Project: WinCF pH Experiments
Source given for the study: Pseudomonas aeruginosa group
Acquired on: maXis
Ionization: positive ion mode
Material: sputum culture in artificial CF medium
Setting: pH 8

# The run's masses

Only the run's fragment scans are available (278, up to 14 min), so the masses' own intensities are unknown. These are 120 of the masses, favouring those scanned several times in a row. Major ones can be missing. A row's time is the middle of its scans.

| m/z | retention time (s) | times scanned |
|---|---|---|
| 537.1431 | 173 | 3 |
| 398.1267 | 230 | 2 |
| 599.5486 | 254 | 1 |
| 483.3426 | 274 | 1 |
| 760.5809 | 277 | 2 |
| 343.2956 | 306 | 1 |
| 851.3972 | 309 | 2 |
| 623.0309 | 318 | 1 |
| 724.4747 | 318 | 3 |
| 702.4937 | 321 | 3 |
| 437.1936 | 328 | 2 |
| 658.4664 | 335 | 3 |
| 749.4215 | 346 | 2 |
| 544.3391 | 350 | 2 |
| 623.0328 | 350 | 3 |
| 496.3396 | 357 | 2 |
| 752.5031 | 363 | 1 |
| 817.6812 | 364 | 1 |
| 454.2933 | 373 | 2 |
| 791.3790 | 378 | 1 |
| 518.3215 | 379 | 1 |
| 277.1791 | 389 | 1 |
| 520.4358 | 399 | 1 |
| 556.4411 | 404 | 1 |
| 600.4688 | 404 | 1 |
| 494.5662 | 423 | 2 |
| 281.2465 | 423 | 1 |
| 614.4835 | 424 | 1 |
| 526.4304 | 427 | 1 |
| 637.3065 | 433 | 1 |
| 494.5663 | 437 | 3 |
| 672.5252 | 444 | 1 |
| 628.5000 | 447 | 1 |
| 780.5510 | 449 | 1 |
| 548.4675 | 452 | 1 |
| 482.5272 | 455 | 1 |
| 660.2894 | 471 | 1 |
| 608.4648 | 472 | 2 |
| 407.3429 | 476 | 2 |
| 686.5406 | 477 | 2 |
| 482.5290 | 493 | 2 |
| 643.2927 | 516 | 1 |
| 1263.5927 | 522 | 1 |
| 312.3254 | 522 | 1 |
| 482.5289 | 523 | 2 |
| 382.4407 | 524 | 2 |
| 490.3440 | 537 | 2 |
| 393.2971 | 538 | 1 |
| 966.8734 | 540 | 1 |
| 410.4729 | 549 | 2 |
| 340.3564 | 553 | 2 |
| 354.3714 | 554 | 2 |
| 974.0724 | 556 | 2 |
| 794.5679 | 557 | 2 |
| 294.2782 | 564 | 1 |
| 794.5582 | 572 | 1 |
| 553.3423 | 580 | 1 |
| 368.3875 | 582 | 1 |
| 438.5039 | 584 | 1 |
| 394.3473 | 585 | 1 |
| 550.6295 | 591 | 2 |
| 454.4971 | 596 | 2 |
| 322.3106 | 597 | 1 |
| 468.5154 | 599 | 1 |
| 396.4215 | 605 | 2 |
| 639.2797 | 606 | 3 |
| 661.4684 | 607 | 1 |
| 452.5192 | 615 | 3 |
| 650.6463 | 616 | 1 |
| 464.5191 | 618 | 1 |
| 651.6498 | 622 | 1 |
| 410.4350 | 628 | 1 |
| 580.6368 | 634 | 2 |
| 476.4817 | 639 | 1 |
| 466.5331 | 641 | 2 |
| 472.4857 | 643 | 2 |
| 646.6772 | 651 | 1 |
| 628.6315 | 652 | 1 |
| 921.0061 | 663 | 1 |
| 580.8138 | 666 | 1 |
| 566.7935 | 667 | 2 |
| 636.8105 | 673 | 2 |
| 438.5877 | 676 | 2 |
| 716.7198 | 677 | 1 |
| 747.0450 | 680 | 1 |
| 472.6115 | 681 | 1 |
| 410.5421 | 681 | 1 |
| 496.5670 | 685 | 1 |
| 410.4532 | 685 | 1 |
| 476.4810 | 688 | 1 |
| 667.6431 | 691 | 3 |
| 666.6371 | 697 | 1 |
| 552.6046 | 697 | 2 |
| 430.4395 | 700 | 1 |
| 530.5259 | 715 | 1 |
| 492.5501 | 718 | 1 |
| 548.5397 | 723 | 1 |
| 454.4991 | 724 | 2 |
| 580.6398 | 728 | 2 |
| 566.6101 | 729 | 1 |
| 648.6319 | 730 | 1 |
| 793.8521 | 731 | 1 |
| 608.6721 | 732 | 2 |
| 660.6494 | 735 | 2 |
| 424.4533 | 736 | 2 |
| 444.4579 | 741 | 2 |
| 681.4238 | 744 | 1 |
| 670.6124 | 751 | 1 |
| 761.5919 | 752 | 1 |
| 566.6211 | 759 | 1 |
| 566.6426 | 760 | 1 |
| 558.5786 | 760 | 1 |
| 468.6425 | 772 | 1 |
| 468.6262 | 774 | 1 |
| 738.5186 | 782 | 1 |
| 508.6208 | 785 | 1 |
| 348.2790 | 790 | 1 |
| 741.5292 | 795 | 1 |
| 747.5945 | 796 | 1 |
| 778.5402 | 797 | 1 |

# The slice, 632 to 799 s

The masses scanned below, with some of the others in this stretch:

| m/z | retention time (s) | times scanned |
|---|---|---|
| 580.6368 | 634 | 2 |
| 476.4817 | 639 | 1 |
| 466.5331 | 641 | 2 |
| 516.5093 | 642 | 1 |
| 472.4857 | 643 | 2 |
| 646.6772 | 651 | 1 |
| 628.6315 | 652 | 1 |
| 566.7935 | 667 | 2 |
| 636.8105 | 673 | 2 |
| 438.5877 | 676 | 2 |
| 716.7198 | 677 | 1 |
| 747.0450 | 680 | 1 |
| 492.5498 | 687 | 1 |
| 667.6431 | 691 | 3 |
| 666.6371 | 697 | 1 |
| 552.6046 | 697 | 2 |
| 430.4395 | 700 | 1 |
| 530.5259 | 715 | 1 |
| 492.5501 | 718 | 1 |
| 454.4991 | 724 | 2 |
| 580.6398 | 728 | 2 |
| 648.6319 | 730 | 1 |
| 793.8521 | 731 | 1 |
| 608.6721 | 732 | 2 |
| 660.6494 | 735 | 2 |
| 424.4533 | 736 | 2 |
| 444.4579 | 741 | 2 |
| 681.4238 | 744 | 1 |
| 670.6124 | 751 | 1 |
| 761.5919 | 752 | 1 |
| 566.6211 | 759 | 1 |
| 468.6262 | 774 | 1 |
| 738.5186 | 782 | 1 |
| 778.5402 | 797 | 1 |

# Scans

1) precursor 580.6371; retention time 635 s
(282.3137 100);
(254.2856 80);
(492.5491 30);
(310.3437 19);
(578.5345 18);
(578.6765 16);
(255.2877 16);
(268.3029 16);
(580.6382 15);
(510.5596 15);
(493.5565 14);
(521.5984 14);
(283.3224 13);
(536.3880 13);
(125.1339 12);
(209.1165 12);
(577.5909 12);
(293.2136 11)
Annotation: Best ion formula, uncertain: C39H82NO+. This scan alone may not settle the call.
Peak assignments:
580.6382: precursor
521.5984: C37H77+ (C2H5NO lost)
510.5596: C34H72NO+ (C5H10 lost)
492.5491: C34H70N+ (C5H12O lost)
282.3137: C19H40N+
254.2856: C17H36N+

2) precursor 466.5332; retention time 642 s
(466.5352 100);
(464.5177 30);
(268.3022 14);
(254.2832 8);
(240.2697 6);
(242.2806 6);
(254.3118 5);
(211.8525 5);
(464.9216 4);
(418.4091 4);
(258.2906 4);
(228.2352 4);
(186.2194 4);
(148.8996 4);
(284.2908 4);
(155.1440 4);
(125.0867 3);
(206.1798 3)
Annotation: Best ion formula, uncertain: C32H68N+.

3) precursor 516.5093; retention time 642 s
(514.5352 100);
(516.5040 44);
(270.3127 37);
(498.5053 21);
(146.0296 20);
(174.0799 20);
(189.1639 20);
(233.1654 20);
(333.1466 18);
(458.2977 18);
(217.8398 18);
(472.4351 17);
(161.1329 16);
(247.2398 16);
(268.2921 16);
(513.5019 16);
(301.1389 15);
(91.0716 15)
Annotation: By mass alone: 161.1329 C12H17+.

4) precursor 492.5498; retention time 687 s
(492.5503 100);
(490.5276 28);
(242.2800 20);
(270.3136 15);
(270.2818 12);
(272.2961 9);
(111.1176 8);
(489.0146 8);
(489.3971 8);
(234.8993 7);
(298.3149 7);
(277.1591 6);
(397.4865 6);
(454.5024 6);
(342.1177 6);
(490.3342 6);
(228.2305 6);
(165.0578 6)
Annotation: By mass alone: 111.1176 C8H15+.

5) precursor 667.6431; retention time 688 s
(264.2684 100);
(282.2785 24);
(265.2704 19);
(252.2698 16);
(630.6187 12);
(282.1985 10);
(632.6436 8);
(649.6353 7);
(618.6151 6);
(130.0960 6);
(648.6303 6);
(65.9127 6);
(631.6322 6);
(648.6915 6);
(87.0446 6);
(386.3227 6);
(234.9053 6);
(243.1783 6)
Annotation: Tentatively the lipid Cer 42:1;O3 (C42H83NO4, [M+H]+). What was isolated is the M+1 isotope of that ion.

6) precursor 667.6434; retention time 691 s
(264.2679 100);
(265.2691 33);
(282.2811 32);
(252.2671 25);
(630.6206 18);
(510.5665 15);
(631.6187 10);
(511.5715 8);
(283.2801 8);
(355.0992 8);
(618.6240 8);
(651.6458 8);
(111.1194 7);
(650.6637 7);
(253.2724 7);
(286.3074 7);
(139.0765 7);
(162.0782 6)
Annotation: Tentatively the lipid Cer 42:1;O3 (C42H83NO4, [M+H]+). What was isolated is the M+1 isotope of that ion.

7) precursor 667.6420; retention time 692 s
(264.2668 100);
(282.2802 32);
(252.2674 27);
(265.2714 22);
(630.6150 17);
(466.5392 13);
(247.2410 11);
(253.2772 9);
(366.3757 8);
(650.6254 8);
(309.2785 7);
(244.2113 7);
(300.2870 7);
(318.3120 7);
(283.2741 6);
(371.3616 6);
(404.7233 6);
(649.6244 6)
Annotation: Tentatively the lipid Cer 42:1;O3 (C42H83NO4, [M+H]+). What was isolated is the M+1 isotope of that ion.

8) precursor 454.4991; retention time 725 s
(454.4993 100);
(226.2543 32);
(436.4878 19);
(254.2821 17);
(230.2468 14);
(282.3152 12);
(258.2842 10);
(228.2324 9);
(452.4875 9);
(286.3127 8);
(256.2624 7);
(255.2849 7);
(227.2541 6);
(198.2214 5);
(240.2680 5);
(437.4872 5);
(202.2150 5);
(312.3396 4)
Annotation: Best ion formula, uncertain: C30H64NO+.

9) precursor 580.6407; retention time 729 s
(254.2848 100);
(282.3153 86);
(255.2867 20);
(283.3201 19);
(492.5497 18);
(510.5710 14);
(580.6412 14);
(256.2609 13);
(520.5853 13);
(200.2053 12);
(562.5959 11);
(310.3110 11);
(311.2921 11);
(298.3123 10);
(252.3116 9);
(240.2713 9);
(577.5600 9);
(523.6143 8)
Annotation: Best ion formula, uncertain: C39H82NO+.
Peak assignments:
580.6412: precursor
492.5497: C34H70N+ (C5H12O lost)
282.3153: C19H40N+
254.2848: C17H36N+

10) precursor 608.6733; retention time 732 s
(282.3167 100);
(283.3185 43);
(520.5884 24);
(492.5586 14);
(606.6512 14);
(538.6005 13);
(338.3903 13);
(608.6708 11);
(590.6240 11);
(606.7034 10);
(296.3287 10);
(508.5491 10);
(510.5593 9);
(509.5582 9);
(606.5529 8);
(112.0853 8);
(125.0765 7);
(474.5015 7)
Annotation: Best ion formula, uncertain: C41H86NO+. This scan alone may not settle the call.

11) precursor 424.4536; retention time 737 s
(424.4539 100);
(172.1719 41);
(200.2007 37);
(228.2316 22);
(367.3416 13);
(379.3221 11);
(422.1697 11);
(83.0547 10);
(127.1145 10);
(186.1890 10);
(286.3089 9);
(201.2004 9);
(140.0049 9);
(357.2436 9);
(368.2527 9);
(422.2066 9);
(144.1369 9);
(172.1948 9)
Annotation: Best ion formula, uncertain: C28H58NO+. This scan alone may not settle the call.

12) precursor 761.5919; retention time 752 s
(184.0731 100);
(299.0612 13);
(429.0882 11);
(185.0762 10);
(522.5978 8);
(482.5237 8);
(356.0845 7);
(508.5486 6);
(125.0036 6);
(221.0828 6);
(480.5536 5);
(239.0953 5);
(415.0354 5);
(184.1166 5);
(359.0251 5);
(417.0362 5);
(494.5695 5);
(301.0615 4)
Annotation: Ion C42H83NO8P+, likely [M+H]+ of C42H82NO8P; structure open. What was isolated is the M+1 isotope of that ion.

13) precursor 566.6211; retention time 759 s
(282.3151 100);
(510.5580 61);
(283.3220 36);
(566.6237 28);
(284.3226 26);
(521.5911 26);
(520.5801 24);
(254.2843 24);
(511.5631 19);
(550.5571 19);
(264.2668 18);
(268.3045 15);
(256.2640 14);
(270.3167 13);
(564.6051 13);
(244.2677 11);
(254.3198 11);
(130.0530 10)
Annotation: Best ion formula, uncertain: C38H80NO+. This scan alone may not settle the call.
Peak assignments:
566.6237: precursor
520.5801: C36H74N+ (C2H6O lost)
510.5580: C34H72NO+ (C4H8 lost)
282.3151: C19H40N+
270.3167: C18H40N+
256.2640: C16H34NO+
254.2843: C17H36N+

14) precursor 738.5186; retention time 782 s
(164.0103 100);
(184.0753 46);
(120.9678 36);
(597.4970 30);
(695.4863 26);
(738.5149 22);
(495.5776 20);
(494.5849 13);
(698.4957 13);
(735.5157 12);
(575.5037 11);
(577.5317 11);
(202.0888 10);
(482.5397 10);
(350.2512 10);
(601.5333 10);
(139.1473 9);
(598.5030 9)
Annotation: Precursor loses C2H8NO4P to 597.4970. By mass alone: 139.1473 C10H19+.

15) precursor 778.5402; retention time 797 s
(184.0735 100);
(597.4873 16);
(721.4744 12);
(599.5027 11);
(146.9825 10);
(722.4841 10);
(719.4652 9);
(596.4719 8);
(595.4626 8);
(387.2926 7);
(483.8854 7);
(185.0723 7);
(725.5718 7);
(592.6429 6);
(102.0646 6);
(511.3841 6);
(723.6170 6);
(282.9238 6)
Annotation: Ion C44H77NO8P+, likely [M+H]+ of C44H76NO8P; structure open. Class: Glycerophospholipids.
Peak assignments:
719.4652: C41H68O8P+ (C3H9N lost)
599.5027: C39H67O4+
184.0735: C5H15NO4P+

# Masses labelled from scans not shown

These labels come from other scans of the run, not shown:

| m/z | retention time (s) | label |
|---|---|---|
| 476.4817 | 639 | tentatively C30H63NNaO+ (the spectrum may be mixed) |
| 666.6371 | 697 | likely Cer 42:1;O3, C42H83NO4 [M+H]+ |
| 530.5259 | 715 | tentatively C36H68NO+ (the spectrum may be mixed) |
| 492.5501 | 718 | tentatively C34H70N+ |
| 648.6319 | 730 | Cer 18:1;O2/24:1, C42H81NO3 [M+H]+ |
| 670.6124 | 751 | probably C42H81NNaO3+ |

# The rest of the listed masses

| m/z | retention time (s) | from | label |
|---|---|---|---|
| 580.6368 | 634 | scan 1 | tentatively C39H82NO+ |
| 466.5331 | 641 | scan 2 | tentatively C32H68N+ |
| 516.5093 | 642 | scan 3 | unknown |
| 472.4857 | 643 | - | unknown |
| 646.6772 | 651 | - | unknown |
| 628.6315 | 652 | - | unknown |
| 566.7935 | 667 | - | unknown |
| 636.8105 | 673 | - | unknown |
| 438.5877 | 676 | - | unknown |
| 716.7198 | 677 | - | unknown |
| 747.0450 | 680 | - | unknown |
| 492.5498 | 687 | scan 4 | unknown |
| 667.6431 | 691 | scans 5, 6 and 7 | perhaps an isotope peak of C42H84NO4+ |
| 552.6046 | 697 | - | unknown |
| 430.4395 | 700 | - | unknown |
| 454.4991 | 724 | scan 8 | tentatively C30H64NO+ |
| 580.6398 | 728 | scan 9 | tentatively C39H82NO+ |
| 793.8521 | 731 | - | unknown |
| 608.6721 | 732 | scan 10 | tentatively C41H86NO+ |
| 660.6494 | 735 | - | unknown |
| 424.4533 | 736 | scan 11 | tentatively C28H58NO+ |
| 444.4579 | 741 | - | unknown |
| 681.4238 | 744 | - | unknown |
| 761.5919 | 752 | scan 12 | perhaps an isotope peak of C42H83NO8P+ |
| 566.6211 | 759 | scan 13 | tentatively C38H80NO+ |
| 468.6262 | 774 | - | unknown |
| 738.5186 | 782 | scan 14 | unknown |
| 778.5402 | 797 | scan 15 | probably C44H76NO8P [M+H]+ |